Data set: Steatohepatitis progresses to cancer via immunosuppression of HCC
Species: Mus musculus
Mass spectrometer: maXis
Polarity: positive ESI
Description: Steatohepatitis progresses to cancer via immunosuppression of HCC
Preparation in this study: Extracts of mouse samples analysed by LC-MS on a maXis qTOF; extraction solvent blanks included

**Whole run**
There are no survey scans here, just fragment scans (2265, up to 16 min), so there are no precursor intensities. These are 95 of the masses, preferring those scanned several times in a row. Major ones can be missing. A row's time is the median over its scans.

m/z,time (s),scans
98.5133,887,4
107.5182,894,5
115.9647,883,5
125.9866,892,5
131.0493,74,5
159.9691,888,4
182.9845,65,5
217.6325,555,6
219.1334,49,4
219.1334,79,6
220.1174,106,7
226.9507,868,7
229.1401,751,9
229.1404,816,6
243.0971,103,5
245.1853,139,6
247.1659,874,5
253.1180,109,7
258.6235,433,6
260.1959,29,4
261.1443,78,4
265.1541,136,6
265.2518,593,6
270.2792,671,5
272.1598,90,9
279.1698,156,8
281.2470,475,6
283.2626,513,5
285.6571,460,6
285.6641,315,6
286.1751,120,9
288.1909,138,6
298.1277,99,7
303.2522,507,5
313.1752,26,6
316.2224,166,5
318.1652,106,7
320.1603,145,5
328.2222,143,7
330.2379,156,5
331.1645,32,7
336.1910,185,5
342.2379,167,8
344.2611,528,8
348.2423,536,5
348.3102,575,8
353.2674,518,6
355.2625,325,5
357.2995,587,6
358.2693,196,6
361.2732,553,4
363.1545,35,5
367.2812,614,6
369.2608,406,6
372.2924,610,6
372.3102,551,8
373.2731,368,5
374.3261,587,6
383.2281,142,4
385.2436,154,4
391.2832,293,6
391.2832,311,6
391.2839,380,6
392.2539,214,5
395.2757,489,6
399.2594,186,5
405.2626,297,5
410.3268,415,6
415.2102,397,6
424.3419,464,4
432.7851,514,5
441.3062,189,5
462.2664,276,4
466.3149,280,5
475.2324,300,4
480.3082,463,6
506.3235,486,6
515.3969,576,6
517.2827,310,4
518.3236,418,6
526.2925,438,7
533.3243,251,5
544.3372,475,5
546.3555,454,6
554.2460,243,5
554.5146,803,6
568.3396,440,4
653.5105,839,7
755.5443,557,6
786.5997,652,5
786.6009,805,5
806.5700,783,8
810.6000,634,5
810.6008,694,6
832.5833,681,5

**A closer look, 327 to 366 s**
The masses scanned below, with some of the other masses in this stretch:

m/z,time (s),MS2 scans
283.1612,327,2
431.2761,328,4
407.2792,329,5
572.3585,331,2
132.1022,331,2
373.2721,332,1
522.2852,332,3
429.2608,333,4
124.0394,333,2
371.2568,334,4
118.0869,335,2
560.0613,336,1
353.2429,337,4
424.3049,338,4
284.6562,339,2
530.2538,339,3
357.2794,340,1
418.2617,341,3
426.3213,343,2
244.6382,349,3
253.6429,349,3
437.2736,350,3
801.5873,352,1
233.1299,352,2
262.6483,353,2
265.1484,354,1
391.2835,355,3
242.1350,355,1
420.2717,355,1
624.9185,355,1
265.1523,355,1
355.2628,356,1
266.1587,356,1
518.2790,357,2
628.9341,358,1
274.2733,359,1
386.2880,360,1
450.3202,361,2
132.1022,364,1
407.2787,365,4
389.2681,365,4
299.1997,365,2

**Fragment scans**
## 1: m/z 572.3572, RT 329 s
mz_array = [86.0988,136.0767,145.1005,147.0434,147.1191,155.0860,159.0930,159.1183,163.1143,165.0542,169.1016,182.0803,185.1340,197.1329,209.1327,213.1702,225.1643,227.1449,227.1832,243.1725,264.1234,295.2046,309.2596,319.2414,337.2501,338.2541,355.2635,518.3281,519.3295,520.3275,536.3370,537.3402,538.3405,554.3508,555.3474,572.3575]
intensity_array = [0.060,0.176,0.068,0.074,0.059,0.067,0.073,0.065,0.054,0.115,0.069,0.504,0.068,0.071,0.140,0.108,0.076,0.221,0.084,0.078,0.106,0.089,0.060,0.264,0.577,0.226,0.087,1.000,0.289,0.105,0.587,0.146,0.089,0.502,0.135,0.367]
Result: Tyr-CA, CC(CCC(=O)NC(Cc1ccc(O)cc1)C(=O)O)C1CCC2C3C(O)CC4CC(O)CCC4(C)C3CC(O)C12C or a close isomer (C33H49NO7, [M+H]+). Estimated probability 0.90. Likely class: Steroids and steroid derivatives.
Chance of each structure for C33H49NO7 [M+H]+:
  Tyr-CA, CC(CCC(=O)NC(Cc1ccc(O)cc1)C(=O)O)C1CCC2C3C(O)CC4CC(O)CCC4(C)C3CC(O)C12C, p=0.19
  not listed, p=0.81
Assigned peaks:
  136.0767: C8H10NO+
  145.1005: C11H13+
  147.0434: C9H7O2+
  155.0860: C12H11+
  165.0542: C9H9O3+
  169.1016: C13H13+
  197.1329: C15H17+
  209.1327: C16H17+
  225.1643: C17H21+
  264.1234: C14H18NO4+
  319.2414: C24H31+
  355.2635: C24H35O2+
  518.3281: C33H44NO4+
  520.3275: C29H46NO7+
  536.3370: C33H46NO5+
  554.3508: C33H48NO6+
  572.3575: C33H50NO7+ (precursor)

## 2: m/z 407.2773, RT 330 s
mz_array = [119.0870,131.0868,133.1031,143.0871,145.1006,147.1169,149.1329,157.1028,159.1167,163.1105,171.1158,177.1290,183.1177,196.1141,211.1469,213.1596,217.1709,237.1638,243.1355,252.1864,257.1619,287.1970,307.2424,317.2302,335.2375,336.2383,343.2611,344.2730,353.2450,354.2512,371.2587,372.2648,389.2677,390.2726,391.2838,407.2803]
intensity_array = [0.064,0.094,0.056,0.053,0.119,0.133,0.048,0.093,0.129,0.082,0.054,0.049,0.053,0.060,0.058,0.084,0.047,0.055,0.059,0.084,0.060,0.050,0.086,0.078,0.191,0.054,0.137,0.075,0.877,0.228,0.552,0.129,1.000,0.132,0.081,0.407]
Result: [M+H]+ of C24H38O5; probably 3-alpha-7-beta-12-keto, CC(CCC(=O)O)C1CCC2C3C(O)CC4CC(O)CCC4(C)C3CC(=O)C12C or a near isomer. Estimated probability 0.75. Likely class: Steroids and steroid derivatives.
Chance of each structure for C24H38O5 [M+H]+:
  3-alpha-7-beta-12-keto, CC(CCC(=O)O)C1CCC2C3C(O)CC4CC(O)CCC4(C)C3CC(=O)C12C, p=0.18
  CC(CCC(=O)O)C1CCC2C3C(=O)CC4CC(O)CCC4(C)C3C(O)CC12C, p=0.09
  3alpha,12beta-Dihydroxy-11-oxo-5beta-cholan-24-oic Acid, CC(CCC(=O)O)C1CCC2C3CCC4CC(O)CCC4(C)C3C(=O)C(O)C12C, p=0.08
  CC(CCC(=O)O)C1CC(=O)C2C3CCC4CC(O)CCC4(C)C3CC(O)C12C, p=0.03
  not listed, p=0.62
Assigned peaks:
  145.1006: C11H13+
  147.1169: C11H15+
  149.1329: C11H17+
  159.1167: C12H15+
  183.1177: C14H15+
  307.2424: C23H31+
  335.2375: C24H31O+
  371.2587: C24H35O3+
  389.2677: C24H37O4+
  407.2803: C24H39O5+ (precursor)

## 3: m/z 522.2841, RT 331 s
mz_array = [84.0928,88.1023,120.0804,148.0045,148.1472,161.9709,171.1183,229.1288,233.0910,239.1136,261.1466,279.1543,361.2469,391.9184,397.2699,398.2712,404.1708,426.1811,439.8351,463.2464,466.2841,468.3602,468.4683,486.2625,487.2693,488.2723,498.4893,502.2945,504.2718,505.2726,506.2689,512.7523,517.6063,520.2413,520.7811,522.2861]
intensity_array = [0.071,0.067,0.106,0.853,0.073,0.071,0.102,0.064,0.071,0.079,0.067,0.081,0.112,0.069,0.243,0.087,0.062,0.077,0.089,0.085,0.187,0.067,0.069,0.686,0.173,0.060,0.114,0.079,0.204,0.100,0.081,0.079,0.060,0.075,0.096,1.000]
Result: Tentatively Taurodeoxycholic acid, CC(CCC(=O)NCCS(=O)(=O)O)C1CCC2C3CCC4CC(O)CCC4(C)C3CC(O)C12C or a related isomer (C26H45NO6S, [M+Na]+).

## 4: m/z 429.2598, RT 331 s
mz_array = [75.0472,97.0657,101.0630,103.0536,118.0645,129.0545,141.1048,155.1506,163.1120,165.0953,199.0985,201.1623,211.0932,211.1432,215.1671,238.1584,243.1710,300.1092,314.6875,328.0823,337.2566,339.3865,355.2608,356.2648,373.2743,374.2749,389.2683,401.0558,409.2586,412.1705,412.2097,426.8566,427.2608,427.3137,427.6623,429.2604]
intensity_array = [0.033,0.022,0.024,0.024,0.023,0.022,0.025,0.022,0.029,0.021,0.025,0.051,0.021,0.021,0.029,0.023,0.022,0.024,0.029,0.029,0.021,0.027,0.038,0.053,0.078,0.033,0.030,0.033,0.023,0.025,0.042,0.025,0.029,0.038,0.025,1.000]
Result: Comes out with scan 2, and together they fit one molecule, C24H38O5, as [M+H]+ there and [M+Na]+ here. So this ion is probably C24H38NaO5+.

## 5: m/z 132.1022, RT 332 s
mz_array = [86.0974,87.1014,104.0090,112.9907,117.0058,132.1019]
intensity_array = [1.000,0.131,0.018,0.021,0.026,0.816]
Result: Likely formula C6H13NO2 ([M+H]+, ion C6H14NO2+). Estimated probability 0.84. Likely class: Carboxylic acids and derivatives.
Chance of each structure for C6H13NO2 [M+H]+:
  Leucine, CC(C)CC(N)C(=O)O, p=0.27
  not listed, p=0.73
Assigned peaks:
  86.0974: C5H12N+
  132.1019: C6H14NO2+ (precursor)

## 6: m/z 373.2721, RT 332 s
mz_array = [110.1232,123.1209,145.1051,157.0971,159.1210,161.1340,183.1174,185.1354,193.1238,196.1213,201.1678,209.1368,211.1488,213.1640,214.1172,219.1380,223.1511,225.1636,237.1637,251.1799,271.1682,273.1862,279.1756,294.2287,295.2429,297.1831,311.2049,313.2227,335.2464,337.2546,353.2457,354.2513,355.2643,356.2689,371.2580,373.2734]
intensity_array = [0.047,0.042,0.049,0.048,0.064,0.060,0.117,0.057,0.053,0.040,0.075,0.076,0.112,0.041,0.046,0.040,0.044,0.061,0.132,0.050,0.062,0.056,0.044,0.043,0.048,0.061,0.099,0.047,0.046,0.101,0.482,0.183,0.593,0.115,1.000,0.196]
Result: Tentative composition C24H37O3+.

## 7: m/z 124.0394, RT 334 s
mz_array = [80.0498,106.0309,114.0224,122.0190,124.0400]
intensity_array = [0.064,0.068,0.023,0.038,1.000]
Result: Likely formula C6H5NO2 ([M+H]+, ion C6H6NO2+).

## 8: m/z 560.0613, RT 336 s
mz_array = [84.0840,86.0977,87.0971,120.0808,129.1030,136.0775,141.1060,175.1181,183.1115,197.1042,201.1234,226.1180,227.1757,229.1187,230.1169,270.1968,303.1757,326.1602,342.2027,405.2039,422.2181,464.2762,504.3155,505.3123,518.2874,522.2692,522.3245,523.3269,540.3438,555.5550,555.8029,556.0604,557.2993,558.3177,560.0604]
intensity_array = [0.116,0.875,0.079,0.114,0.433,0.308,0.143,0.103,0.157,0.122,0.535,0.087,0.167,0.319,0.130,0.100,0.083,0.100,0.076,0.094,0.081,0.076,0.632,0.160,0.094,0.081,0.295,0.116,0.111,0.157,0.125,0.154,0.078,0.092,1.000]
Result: Fragments with one fitting formula: 129.1030 C6H13N2O+, 120.0808 C8H10N+.

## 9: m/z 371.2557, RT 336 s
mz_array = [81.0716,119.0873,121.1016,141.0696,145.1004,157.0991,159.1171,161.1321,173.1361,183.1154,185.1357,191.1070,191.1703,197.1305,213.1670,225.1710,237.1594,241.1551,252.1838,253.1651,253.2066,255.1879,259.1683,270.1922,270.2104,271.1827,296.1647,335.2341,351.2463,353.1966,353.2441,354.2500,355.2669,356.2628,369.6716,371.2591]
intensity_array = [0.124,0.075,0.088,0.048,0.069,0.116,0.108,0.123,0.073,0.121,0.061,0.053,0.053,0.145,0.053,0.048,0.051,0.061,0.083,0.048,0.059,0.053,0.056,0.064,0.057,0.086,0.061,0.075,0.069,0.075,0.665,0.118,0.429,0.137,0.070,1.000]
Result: The ion is C24H35O3+. Possibly formed in the source.

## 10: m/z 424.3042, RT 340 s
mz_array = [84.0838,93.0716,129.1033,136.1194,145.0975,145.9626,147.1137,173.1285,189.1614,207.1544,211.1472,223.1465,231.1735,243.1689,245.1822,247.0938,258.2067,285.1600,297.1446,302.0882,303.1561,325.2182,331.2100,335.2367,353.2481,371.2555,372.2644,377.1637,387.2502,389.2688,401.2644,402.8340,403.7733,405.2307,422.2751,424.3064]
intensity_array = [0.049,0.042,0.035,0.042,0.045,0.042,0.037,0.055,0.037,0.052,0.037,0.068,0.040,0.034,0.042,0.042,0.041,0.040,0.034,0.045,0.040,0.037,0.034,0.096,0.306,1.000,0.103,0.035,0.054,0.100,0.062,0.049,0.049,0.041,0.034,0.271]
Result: Likely formula C24H38O5 ([M+NH4]+, ion C24H42NO5+).

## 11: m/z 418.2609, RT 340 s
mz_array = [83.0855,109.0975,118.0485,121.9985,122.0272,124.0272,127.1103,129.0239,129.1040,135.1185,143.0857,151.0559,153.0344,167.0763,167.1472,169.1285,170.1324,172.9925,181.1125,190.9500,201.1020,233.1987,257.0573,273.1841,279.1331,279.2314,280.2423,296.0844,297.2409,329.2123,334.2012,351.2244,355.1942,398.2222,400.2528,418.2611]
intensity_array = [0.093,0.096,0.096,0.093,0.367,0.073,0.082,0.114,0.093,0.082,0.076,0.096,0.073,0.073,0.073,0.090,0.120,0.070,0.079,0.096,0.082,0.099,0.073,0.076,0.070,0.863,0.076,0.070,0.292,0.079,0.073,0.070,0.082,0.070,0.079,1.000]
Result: Tentative composition C21H40NO5S+. Estimated probability 0.57.
Assigned peaks:
  83.0855: C6H11+
  122.0272: C3H8NO2S+
  143.0857: C11H11+
  273.1841: C18H25O2+
  279.2314: C18H31O2+
  355.1942: C19H31O4S+
  400.2528: C21H38NO4S+
  418.2611: C21H40NO5S+ (precursor)

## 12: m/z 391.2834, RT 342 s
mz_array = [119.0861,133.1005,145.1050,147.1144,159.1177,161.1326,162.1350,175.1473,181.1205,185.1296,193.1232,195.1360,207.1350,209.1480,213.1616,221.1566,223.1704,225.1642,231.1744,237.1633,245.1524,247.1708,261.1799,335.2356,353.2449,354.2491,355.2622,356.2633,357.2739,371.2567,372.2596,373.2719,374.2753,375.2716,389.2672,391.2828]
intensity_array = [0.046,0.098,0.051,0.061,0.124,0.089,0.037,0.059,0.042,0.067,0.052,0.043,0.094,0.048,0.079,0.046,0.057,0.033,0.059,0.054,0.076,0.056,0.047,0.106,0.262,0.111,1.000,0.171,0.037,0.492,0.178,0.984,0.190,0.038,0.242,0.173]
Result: The ion is C24H39O4+. This scan alone may not settle the call.

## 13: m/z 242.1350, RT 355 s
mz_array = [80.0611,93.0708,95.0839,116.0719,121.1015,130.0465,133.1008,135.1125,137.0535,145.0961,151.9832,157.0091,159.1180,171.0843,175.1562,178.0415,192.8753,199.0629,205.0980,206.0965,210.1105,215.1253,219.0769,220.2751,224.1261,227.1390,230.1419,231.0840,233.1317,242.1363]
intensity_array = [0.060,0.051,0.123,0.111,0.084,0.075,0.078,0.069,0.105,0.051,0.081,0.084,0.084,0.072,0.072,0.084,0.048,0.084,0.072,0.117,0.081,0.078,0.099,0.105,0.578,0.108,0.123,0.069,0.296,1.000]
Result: Losses from the precursor: H2O to 224.1261, HCN to 215.1253, CH4O to 210.1105. Fragments with one fitting formula: 135.1125 C5H15N2O2+.

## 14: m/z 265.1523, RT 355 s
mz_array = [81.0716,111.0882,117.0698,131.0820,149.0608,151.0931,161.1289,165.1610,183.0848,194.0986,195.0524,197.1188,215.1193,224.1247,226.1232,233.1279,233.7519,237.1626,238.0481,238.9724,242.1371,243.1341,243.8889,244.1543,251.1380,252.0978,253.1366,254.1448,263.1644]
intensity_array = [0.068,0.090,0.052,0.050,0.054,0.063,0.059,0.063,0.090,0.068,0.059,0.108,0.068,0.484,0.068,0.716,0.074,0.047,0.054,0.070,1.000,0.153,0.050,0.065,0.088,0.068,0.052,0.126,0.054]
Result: Losses from the precursor: CH4O to 233.1279. Fragments with one fitting formula: 161.1289 C7H17N2O2+.

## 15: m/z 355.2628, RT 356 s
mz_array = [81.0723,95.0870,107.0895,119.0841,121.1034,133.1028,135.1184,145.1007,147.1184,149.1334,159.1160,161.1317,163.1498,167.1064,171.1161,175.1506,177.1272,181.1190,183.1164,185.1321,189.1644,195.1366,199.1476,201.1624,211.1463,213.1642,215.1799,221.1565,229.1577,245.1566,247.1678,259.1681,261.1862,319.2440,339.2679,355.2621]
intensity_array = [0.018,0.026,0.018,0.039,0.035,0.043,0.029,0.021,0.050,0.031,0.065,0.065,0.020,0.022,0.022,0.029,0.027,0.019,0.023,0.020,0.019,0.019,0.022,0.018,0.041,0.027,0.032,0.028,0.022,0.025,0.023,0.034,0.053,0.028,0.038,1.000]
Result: The ion is C24H35O2+.

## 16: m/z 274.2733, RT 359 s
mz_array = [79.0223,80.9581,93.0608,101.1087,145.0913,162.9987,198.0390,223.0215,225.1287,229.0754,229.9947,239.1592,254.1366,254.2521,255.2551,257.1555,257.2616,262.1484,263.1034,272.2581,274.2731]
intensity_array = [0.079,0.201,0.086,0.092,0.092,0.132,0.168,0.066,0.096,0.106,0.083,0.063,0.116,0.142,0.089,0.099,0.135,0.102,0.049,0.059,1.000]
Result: The ion is C16H36NO2+. This scan alone may not settle the call.

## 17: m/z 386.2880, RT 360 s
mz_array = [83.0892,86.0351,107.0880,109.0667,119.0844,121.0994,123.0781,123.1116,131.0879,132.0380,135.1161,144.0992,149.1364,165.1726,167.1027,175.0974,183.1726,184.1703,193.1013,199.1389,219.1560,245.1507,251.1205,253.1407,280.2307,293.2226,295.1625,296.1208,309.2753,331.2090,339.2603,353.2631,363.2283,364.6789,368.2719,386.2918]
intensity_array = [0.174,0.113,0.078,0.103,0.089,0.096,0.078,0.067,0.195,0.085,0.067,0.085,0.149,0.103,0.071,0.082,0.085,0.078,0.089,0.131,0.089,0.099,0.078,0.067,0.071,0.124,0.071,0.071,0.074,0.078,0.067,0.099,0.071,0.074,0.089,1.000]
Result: Tentative composition C21H40NO5+. This scan alone may not settle the call.

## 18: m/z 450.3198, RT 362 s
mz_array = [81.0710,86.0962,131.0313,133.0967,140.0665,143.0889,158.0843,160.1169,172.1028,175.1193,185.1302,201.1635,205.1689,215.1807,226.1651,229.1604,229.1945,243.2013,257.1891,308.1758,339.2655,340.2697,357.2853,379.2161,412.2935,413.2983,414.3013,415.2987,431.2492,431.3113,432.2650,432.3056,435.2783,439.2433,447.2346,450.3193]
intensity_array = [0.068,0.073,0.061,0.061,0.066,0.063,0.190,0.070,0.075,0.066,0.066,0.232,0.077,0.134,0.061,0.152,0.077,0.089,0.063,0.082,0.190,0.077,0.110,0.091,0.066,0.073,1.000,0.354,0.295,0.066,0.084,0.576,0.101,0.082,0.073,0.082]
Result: Likely formula C26H43NO5 ([M+H]+, ion C26H44NO5+).

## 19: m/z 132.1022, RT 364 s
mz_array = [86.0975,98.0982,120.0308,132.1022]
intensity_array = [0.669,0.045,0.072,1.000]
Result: Tentative composition C6H14NO2+. Estimated probability 0.52.
Chance of each structure for C6H13NO2 [M+H]+:
  Isoleucine, CCC(C)C(N)C(=O)O, p=0.18
  not listed, p=0.82
Assigned peaks:
  86.0975: C5H12N+
  132.1022: C6H14NO2+ (precursor)

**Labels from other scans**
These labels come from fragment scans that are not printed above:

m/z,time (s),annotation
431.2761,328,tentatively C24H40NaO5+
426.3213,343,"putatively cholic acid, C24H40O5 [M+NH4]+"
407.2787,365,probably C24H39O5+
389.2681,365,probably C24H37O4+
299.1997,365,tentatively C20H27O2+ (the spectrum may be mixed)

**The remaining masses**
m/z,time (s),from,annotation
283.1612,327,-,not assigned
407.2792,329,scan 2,"likely 3-alpha-7-beta-12-keto or an isomer, C24H38O5 [M+H]+"
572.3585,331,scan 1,"Tyr-CA or an isomer, C33H49NO7 [M+H]+"
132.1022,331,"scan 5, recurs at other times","probably C6H13NO2 [M+H]+ (perhaps background, or a peak's tail)"
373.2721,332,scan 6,tentatively C24H37O3+
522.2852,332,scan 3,"tentatively Taurodeoxycholic acid or an isomer, C26H45NO6S [M+Na]+"
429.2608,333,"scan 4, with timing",probably [M+Na]+ of the molecule that gives 407.2792 (likely 3-alpha-7-beta-12-keto or an isomer)
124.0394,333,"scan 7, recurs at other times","probably C6H5NO2 [M+H]+ (perhaps background, or a peak's tail)"
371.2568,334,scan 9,probably C24H35O3+
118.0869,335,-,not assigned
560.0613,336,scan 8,not assigned
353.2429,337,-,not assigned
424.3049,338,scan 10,probably C24H38O5 [M+NH4]+
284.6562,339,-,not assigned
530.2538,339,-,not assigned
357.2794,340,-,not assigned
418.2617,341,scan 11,tentatively C21H40NO5S+
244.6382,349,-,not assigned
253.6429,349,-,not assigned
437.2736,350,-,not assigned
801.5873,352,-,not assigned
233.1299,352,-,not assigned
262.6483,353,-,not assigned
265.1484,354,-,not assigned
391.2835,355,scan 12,probably C24H39O4+
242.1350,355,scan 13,not assigned
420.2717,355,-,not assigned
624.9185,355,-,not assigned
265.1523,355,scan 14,not assigned
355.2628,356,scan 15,probably C24H35O2+
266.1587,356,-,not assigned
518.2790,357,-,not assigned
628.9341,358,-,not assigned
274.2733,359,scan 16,probably C16H36NO2+
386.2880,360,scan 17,tentatively C21H40NO5+
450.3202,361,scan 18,probably C26H43NO5 [M+H]+
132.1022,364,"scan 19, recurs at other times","tentatively C6H14NO2+ (perhaps background, or a peak's tail)"

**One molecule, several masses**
- At 329 s, 2 masses probably come from one molecule, likely 3-alpha-7-beta-12-keto or an isomer (C24H38O5): 407.2792 [M+H]+ and 429.2608 [M+Na]+.